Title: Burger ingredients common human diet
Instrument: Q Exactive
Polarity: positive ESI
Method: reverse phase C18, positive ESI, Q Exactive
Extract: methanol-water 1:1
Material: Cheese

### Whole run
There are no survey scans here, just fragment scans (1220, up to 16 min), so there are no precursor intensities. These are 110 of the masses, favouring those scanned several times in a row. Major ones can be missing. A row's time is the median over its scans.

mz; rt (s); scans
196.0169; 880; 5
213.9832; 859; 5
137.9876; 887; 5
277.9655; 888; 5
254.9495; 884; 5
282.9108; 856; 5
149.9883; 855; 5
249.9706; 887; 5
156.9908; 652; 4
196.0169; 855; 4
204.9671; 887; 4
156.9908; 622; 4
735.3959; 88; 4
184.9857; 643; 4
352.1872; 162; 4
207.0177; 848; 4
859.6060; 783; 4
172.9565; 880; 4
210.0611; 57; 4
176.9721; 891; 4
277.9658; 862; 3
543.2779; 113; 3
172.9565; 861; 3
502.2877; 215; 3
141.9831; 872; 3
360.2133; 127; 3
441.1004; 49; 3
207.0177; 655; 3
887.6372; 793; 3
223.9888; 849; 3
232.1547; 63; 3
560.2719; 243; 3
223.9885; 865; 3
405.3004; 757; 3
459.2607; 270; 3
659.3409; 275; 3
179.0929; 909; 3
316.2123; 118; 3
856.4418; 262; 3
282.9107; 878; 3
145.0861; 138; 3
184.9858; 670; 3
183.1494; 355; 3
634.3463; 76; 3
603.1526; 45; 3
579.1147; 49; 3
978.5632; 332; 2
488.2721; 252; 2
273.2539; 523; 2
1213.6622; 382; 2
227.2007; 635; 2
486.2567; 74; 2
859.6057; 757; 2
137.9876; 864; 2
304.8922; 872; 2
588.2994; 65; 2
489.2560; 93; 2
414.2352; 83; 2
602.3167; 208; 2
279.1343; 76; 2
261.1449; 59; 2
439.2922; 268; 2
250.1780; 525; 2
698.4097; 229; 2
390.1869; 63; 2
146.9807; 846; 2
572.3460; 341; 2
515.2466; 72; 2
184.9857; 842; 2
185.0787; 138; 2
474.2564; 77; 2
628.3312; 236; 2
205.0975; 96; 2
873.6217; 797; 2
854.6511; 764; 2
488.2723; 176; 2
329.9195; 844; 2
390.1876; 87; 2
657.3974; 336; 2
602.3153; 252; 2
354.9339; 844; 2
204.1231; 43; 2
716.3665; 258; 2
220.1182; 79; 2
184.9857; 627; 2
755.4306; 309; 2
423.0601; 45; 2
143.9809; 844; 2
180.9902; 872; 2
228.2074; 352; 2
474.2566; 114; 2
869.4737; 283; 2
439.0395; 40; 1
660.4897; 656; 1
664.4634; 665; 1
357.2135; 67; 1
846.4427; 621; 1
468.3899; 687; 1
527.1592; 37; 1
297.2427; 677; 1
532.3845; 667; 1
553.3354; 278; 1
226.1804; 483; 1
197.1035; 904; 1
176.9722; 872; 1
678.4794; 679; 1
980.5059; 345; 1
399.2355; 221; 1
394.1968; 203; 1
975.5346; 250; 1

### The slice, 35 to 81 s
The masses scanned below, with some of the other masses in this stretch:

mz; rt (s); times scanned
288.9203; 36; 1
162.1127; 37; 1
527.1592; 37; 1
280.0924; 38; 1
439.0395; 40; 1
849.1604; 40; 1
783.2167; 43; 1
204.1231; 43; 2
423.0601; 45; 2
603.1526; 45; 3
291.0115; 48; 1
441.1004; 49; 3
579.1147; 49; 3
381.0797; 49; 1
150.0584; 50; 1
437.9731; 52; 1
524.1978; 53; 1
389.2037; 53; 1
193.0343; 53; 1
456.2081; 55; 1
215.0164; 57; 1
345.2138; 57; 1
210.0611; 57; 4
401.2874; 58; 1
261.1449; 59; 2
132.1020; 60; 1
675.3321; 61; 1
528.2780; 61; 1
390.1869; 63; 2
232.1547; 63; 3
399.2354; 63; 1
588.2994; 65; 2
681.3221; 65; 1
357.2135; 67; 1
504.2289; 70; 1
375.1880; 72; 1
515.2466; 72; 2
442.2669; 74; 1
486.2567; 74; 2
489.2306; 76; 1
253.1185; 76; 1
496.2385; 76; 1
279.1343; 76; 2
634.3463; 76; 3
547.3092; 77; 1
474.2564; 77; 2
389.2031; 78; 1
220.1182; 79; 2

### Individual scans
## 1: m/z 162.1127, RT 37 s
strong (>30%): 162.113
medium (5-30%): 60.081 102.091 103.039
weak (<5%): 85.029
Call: The ion is C7H16NO3+. Confidence 1.00.
Peak formulas, by exact mass: 60.081 = C3H10N+ (C4H6O3 lost) | 85.029 = C4H5O2+ | 102.091 = C5H12NO+ (C2H4O2 lost) | 103.039 = C4H7O3+ (C3H9N lost) | 162.113 = C7H16NO3+ (precursor)

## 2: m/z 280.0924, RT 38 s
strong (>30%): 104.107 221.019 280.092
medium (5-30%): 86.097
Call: Best structure, with high confidence: Glycero-3-phosphocholine, C[N+](C)(C)CCOP(=O)([O-])OCC(O)CO (C8H20NO6P, [M+Na]+). Confidence 0.98.
Candidates for C8H20NO6P [M+Na]+, with the chance of each: 0.98 Glycero-3-phosphocholine, C[N+](C)(C)CCOP(=O)([O-])OCC(O)CO | 0.02 other
Peak formulas, by exact mass: 86.097 = C5H12N+ (C3H8NaO6P lost) | 104.107 = C5H14NO+ choline | 221.019 = C5H11NaO6P+ from *CCOP(=O)([O-])OCC(O)CO | 280.092 = C8H20NNaO6P+ (precursor)

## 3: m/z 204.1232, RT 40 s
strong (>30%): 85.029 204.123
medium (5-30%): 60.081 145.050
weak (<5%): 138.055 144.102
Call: The ion is C9H18NO4+. Confidence 1.00.
Peak formulas, by exact mass: 60.081 = C3H10N+ (C6H8O4 lost) | 85.029 = C4H5O2+ (C5H13NO2 lost) | 145.050 = C6H9O4+ (C3H9N lost) | 204.123 = C9H18NO4+ (precursor)

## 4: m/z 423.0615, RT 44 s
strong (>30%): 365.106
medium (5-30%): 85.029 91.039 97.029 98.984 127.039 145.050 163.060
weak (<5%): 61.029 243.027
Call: Small ions: 163.060 C6H11O5+, 145.050 C6H9O4+, 127.039 C6H7O3+, 97.029 C5H5O2+, 91.039 C3H7O3+, 85.029 C4H5O2+.

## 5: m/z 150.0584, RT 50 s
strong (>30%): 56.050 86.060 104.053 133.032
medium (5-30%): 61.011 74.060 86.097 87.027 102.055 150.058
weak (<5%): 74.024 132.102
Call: Neutral formula C5H11NO2S ([M+H]+); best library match Methionine, SMILES CSCCC(N)C(=O)O.
Peak formulas, by exact mass: 56.050 = C3H6N+ (C2H6O2S lost) | 61.011 = C2H5S+ (C3H7NO2 lost) | 74.024 = C2H4NO2+ (C3H8S lost) | 74.060 = C3H8NO+ (C2H4OS lost) | 87.027 = C4H7S+ (CH5NO2 lost) | 102.055 = C4H8NO2+ (CH4S lost) | 104.053 = C4H10NS+ (CH2O2 lost) | 133.032 = C5H9O2S+ (NH3 lost) | 150.058 = C5H12NO2S+ (precursor)

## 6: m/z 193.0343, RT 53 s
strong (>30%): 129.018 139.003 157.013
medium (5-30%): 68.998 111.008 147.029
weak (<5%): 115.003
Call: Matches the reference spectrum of Citric acid. Formula C6H8O7, ion [M+H]+, structure O=C(O)CC(O)(CC(=O)O)C(=O)O.
Peak formulas, by exact mass: 68.998 = C3HO2+ (C3H8O5 lost) | 111.008 = C5H3O3+ | 115.003 = C4H3O4+ (C2H6O3 lost) | 129.018 = C5H5O4+ (CH2O2 + H2O lost) | 147.029 = C5H7O5+ (CH2O2 lost) | 157.013 = C6H5O5+ (2 H2O lost)

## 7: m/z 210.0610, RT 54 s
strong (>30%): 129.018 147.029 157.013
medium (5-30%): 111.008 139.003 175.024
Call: Elutes with scan 6, and together they fit one molecule, C6H8O7, as [M+H]+ there and [M+NH4]+ here. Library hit: Citric acid; C6H8O7; [M+NH4]+; O=C(O)CC(O)(CC(=O)O)C(=O)O.
Peak formulas, by exact mass: 111.008 = C5H3O3+ | 129.018 = C5H5O4+ | 147.029 = C5H7O5+ (CH5NO2 lost) | 157.013 = C6H5O5+ (2 H2O + NH3 lost) | 175.024 = C6H7O6+ (H2O + NH3 lost)

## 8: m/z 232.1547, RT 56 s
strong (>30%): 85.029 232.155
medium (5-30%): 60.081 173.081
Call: acylcarnitine; CAR 4:0; C11H21NO4; [M+H]+.
Peak formulas, by exact mass: 60.081 = C3H10N+ (C8H12O4 lost) | 85.029 = C4H5O2+ (C7H17NO2 lost) | 173.081 = C8H13O4+ (C3H9N lost) | 232.155 = C11H22NO4+ (precursor)

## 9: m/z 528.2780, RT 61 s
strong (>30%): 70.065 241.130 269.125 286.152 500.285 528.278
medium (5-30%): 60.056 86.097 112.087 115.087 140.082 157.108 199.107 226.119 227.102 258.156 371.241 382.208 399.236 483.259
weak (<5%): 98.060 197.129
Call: Ion formula probably C22H38N7O8+. Confidence 0.53.
Peak formulas, by exact mass: 70.065 = C4H8N+ | 86.097 = C5H12N+ | 98.060 = C5H8NO+ | 112.087 = C5H10N3+ | 115.087 = C5H11N2O+ | 140.082 = C6H10N3O+ | 157.108 = C6H13N4O+ | 197.129 = C10H17N2O2+ | 199.107 = C7H13N5O2+• | 226.119 = C10H16N3O3+ | 227.102 = C10H15N2O4+ | 241.130 = C10H17N4O3+ | 258.156 = C10H20N5O3+ | 269.125 = C11H17N4O4+ | 286.152 = C11H20N5O4+ | 371.241 = C16H31N6O4+ (C6H7NO4 lost) | 399.236 = C17H31N6O5+ (C5H7NO3 lost) | 500.285 = C21H38N7O7+ (CO lost) | 528.278 = C22H38N7O8+ (precursor)

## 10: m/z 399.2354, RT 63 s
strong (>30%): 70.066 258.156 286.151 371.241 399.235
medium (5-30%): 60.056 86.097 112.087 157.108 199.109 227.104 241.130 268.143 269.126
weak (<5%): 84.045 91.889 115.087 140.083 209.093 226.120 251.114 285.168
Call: Ion formula probably C17H31N6O5+. Confidence 0.54.
Peak formulas, by exact mass: 70.066 = C4H8N+ | 84.045 = C4H6NO+ | 86.097 = C5H12N+ | 112.087 = C5H10N3+ | 115.087 = C5H11N2O+ | 140.083 = C6H10N3O+ | 157.108 = C6H13N4O+ | 199.109 = C9H15N2O3+ | 209.093 = C10H13N2O3+ (C7H18N4O2 lost) | 227.104 = C10H15N2O4+ (C7H16N4O lost) | 241.130 = C10H17N4O3+ (C7H14N2O2 lost) | 251.114 = C11H15N4O3+ (C6H16N2O2 lost) | 258.156 = C10H20N5O3+ (C7H11NO2 lost) | 285.168 = C11H21N6O3+ (C6H10O2 lost) | 286.151 = C11H20N5O4+ (C6H11NO lost) | 371.241 = C16H31N6O4+ (CO lost) | 399.235 = C17H31N6O5+ (precursor)

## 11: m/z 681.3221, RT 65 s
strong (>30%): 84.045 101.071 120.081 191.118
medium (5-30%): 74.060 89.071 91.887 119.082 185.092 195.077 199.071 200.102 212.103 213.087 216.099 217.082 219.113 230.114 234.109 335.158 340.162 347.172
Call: Likely formula C29H44N8O11 ([M+H]+, ion C29H45N8O11+). Confidence 0.97.
Candidates for C29H44N8O11 [M+H]+, with the chance of each: 0.17 CC(NC(=O)C(N)Cc1ccccc1)C(=O)NC(CCC(N)=O)C(=O)NC(C(=O)NC(CCC(N)=O)C(=O)NC(CO)C(=O)O)C(C)O (in silico) | 0.83 other
Peak formulas, by exact mass: 74.060 = C3H8NO+ | 84.045 = C4H6NO+ | 89.071 = C3H9N2O+ | 101.071 = C4H9N2O+ | 119.082 = C4H11N2O2+ | 120.081 = C8H10N+ | 185.092 = C8H13N2O3+ | 191.118 = C11H15N2O+ | 195.077 = C9H11N2O3+ | 199.071 = C8H11N2O4+ | 212.103 = C9H14N3O3+ | 213.087 = C9H13N2O4+ | 217.082 = C8H13N2O5+ | 219.113 = C12H15N2O2+ | 230.114 = C9H16N3O4+ | 335.158 = C13H19N8O3+ | 340.162 = C14H22N5O5+

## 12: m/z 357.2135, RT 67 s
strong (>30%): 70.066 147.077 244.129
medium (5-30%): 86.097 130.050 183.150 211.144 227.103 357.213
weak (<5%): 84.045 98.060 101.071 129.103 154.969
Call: [M+H]+ of C16H28N4O5; a weak lead is Ile-Pro-Gln, CCC(C)C(N)C(=O)N1CCCC1C(=O)NC(CCC(N)=O)C(=O)O or something close to it. Confidence 0.53.
Candidates for C16H28N4O5 [M+H]+, with the chance of each: 0.38 Ile-Pro-Gln, CCC(C)C(N)C(=O)N1CCCC1C(=O)NC(CCC(N)=O)C(=O)O | 0.20 Leu-Pro-Gln, CC(C)CC(N)C(=O)N1CCCC1C(=O)NC(CCC(N)=O)C(=O)O | 0.42 other
Peak formulas, by exact mass: 70.066 = C4H8N+ | 84.045 = C4H6NO+ | 86.097 = C5H12N+ | 129.103 = C6H13N2O+ | 130.050 = C5H8NO3+ | 147.077 = C5H11N2O3+ | 183.150 = C10H19N2O+ (C6H10N2O4 lost) | 211.144 = C11H19N2O2+ (C5H10N2O3 lost) | 227.103 = C10H15N2O4+ (C6H14N2O lost) | 244.129 = C10H18N3O4+ (C6H11NO lost) | 357.213 = C16H29N4O5+ (precursor)

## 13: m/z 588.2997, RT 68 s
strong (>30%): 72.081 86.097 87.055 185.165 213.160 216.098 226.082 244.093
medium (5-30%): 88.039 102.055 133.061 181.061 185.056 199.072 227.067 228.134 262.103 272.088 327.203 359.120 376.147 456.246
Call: Likely formula C24H41N7O10 ([M+H]+, ion C24H42N7O10+). Confidence 1.00. Class: Carboxylic acids and derivatives.
Candidates for C24H41N7O10 [M+H]+, with the chance of each: 0.12 CC(C)CC(NC(=O)C(N)C(C)C)C(=O)NC(CC(N)=O)C(=O)NC(CCC(=O)O)C(=O)NC(CC(N)=O)C(=O)O (in silico) | 0.88 other
Peak formulas, by exact mass: 72.081 = C4H10N+ | 86.097 = C5H12N+ | 87.055 = C3H7N2O+ | 88.039 = C3H6NO2+ | 102.055 = C4H8NO2+ | 133.061 = C4H9N2O3+ | 181.061 = C8H9N2O3+ | 185.056 = C7H9N2O4+ | 185.165 = C10H21N2O+ | 199.072 = C8H11N2O4+ | 213.160 = C11H21N2O2+ | 216.098 = C8H14N3O4+ | 226.082 = C9H12N3O4+ | 227.067 = C9H11N2O5+ | 228.134 = C10H18N3O3+ | 244.093 = C9H14N3O5+ | 262.103 = C9H16N3O6+ | 272.088 = C10H14N3O6+ | 327.203 = C15H27N4O4+ | 359.120 = C13H19N4O8+ | 376.147 = C13H22N5O8+ | 456.246 = C20H34N5O7+ (C4H8N2O3 lost)

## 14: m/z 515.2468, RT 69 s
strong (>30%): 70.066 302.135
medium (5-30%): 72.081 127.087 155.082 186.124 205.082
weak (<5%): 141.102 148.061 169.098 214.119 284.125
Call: Likely formula C21H34N6O9 ([M+H]+, ion C21H35N6O9+). Confidence 1.00.
Candidates for C21H34N6O9 [M+H]+, with the chance of each: 0.21 CC(C)C(NC(=O)C(N)CC(N)=O)C(=O)N1CCCC1C(=O)NCC(=O)NC(CCC(=O)O)C(=O)O (in silico) | 0.79 other
Peak formulas, by exact mass: 70.066 = C4H8N+ | 72.081 = C4H10N+ | 127.087 = C6H11N2O+ | 141.102 = C7H13N2O+ | 155.082 = C7H11N2O2+ | 169.098 = C8H13N2O2+ | 186.124 = C8H16N3O2+ | 205.082 = C7H13N2O5+ | 302.135 = C12H20N3O6+

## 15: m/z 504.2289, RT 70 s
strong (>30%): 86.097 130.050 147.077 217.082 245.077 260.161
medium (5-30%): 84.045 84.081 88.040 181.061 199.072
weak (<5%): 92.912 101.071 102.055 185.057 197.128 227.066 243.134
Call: The ion is C20H34N5O10+. Confidence 1.00.
Peak formulas, by exact mass: 84.045 = C4H6NO+ | 84.081 = C5H10N+ | 86.097 = C5H12N+ | 88.040 = C3H6NO2+ | 101.071 = C4H9N2O+ | 102.055 = C4H8NO2+ | 130.050 = C5H8NO3+ | 147.077 = C5H11N2O3+ | 181.061 = C8H9N2O3+ | 199.072 = C8H11N2O4+ | 217.082 = C8H13N2O5+ | 245.077 = C9H13N2O6+ | 260.161 = C11H22N3O4+

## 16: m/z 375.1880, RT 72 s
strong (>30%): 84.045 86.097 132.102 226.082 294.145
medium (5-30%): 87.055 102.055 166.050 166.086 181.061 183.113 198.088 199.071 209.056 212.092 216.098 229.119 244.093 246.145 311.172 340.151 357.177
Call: Likely formula C15H26N4O7 ([M+H]+, ion C15H27N4O7+). Confidence 0.99.
Peak formulas, by exact mass: 84.045 = C4H6NO+ | 86.097 = C5H12N+ | 87.055 = C3H7N2O+ | 102.055 = C4H8NO2+ | 132.102 = C6H14NO2+ | 166.050 = C8H8NO3+ | 166.086 = C9H12NO2+ | 181.061 = C8H9N2O3+ (C7H18N2O4 lost) | 183.113 = C9H15N2O2+ (C6H12N2O5 lost) | 198.088 = C8H12N3O3+ (C7H15NO4 lost) | 199.071 = C8H11N2O4+ (C7H16N2O3 lost) | 212.092 = C10H14NO4+ (C5H13N3O3 lost) | 216.098 = C8H14N3O4+ (C7H13NO3 lost) | 226.082 = C9H12N3O4+ (C6H15NO3 lost) | 229.119 = C10H17N2O4+ (C5H10N2O3 lost) | 244.093 = C9H14N3O5+ (C6H13NO2 lost) | 246.145 = C10H20N3O4+ (C5H7NO3 lost) | 294.145 = C14H20N3O4+ | 311.172 = C14H23N4O4+ (CH2O2 + H2O lost) | 340.151 = C15H22N3O6+ (H2O + NH3 lost) | 357.177 = C15H25N4O6+ (H2O lost)

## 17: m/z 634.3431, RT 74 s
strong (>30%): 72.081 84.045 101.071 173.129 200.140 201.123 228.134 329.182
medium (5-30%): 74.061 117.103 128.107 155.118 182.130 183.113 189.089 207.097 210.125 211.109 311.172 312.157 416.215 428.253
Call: Small ions: 173.129 C8H17N2O2+, 155.118 C8H15N2O+, 128.107 C7H14NO+, 117.103 C5H13N2O+, 101.071 C4H9N2O+, 84.045 C4H6NO+, 74.061 C3H8NO+, 72.081 C4H10N+. Often a marker: 84.045 (glutamate or glutamine fragment); isomers are possible. Candidate ion formulas, none certain: C29H49N5NaO9+, score 0.09.

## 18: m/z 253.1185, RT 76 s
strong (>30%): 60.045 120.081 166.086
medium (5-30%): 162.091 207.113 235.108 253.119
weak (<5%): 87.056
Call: C12H16N2O4, [M+H]+: Ser-phe or an isomer (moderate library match). NC(CO)C(=O)NC(Cc1ccccc1)C(=O)O.
Peak formulas, by exact mass: 60.045 = C2H6NO+ (C10H11NO3 lost) | 87.056 = C3H7N2O+ (C9H10O3 lost) | 120.081 = C8H10N+ (C4H7NO4 lost) | 162.091 = C10H12NO+ (C2H5NO3 lost) | 166.086 = C9H12NO2+ (C3H5NO2 lost) | 207.113 = C11H15N2O2+ (CH2O2 lost) | 235.108 = C12H15N2O3+ (H2O lost) | 253.119 = C12H17N2O4+ (precursor)

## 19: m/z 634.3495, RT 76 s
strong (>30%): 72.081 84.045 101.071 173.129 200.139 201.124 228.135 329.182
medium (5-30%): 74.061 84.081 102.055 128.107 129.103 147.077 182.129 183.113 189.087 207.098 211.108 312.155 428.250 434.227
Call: Small ions: 173.129 C8H17N2O2+, 147.077 C5H11N2O3+, 129.103 C6H13N2O+, 128.107 C7H14NO+, 102.055 C4H8NO2+, 101.071 C4H9N2O+, 84.081 C5H10N+, 84.045 C4H6NO+, 74.061 C3H8NO+, 72.081 C4H10N+. Often a marker: 84.045 (glutamate or glutamine fragment); isomers are possible.

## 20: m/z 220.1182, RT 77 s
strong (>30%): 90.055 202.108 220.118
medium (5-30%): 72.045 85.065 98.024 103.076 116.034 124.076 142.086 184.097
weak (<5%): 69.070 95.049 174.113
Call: Neutral formula C9H17NO5 ([M+H]+); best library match pantothenic acid, SMILES CC(C)(CO)C(O)C(=O)NCCC(=O)O. Stereochemistry is not determined.
Peak formulas, by exact mass: 69.070 = C5H9+ (C4H9NO5 lost) | 72.045 = C3H6NO+ (C6H12O4 lost) | 85.065 = C5H9O+ (C4H9NO4 lost) | 90.055 = C3H8NO2+ (C6H10O3 lost) | 95.049 = C6H7O+ | 98.024 = C4H4NO2+ | 103.076 = C5H11O2+ from *C(O)C(C)(C)CO | 116.034 = C4H6NO3+ from *C(=O)NCCC(=O)O | 124.076 = C7H10NO+ | 142.086 = C7H12NO2+ (C2H6O3 lost) | 174.113 = C8H16NO3+ (CH2O2 lost) | 184.097 = C9H14NO3+ (2 H2O lost) | 202.108 = C9H16NO4+ (H2O lost) | 220.118 = C9H18NO5+ (precursor)

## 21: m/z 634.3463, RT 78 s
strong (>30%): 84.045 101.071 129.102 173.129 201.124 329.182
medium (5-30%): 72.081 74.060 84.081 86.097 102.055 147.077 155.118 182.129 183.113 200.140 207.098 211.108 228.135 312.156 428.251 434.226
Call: Small ions: 173.129 C8H17N2O2+, 155.118 C8H15N2O+, 147.077 C5H11N2O3+, 129.102 C6H13N2O+, 102.055 C4H8NO2+, 101.071 C4H9N2O+, 86.097 C5H12N+, 84.081 C5H10N+, 84.045 C4H6NO+, 74.060 C3H8NO+, 72.081 C4H10N+. Often a marker: 84.045 (glutamate or glutamine fragment); isomers are possible.

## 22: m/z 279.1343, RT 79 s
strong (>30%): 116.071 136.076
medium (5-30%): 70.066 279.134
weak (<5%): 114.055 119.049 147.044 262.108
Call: Neutral formula C14H18N2O4 ([M+H]+); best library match tyrosyl-proline, SMILES NC(Cc1ccc(O)cc1)C(=O)N1CCCC1C(=O)O. Isomers are not excluded.
Peak formulas, by exact mass: 70.066 = C4H8N+ pyrrolinium (proline/pyrrolidine immonium) | 114.055 = C5H8NO2+ from *N1CCCC1C(=O)O | 116.071 = C5H10NO2+ from *N1CCCC1C(=O)O | 119.049 = C8H7O+ (C6H12N2O3 lost) | 136.076 = C8H10NO+ tyrosine immonium | 147.044 = C9H7O2+ (C5H12N2O2 lost) | 262.108 = C14H16NO4+ (NH3 lost) | 279.134 = C14H19N2O4+ (precursor)

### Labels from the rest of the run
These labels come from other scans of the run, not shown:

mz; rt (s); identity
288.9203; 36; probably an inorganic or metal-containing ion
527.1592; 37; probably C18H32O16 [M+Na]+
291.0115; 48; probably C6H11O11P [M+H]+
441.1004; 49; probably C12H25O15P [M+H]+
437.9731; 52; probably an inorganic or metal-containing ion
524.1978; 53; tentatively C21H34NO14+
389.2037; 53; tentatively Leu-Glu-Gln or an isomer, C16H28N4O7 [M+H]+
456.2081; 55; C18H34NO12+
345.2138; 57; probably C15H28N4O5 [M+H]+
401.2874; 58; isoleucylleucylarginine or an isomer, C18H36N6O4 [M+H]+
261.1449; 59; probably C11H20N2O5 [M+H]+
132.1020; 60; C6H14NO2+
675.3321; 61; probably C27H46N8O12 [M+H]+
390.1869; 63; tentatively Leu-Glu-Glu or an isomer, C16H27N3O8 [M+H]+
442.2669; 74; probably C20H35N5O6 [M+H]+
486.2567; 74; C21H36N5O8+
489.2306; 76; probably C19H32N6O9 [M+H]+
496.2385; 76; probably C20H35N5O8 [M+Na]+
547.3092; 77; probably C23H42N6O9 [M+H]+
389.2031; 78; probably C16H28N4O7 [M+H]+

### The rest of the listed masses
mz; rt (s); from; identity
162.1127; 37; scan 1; C7H16NO3+
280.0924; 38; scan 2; Glycero-3-phosphocholine, C8H20NO6P [M+Na]+
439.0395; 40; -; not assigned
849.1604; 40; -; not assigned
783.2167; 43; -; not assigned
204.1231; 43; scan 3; C9H18NO4+
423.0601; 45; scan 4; not assigned
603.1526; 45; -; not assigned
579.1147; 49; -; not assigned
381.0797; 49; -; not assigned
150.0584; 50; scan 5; putatively Methionine, C5H11NO2S [M+H]+
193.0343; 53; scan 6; putatively Citric acid, C6H8O7 [M+H]+
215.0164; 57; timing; probably [M+Na]+ of the molecule that gives 193.0343 (putatively Citric acid)
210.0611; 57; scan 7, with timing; probably [M+NH4]+ of the molecule that gives 193.0343 (putatively Citric acid)
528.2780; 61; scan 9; tentatively C22H38N7O8+
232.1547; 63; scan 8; CAR 4:0, C11H21NO4 [M+H]+
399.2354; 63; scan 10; tentatively C17H31N6O5+
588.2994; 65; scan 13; probably C24H41N7O10 [M+H]+
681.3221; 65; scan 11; probably C29H44N8O11 [M+H]+
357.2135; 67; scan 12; tentatively Ile-Pro-Gln or an isomer, C16H28N4O5 [M+H]+
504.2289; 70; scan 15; C20H34N5O10+
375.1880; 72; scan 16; probably C15H26N4O7 [M+H]+
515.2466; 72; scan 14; probably C21H34N6O9 [M+H]+
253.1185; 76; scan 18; tentatively Ser-phe or an isomer, C12H16N2O4 [M+H]+
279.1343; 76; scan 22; putatively tyrosyl-proline, C14H18N2O4 [M+H]+
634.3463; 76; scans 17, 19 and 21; not assigned
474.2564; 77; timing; probably [M+H]+ of the molecule that gives 496.2385 (C20H35N5O8)
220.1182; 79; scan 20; putatively pantothenic acid, C9H17NO5 [M+H]+

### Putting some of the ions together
- At 53 s, 3 masses probably come from one molecule, putatively Citric acid (C6H8O7): 193.0343 [M+H]+, 215.0164 [M+Na]+ and 210.0611 [M+NH4]+.
- At 76 s, 2 masses probably come from one molecule, C20H35N5O8: 496.2385 [M+Na]+ and 474.2564 [M+H]+.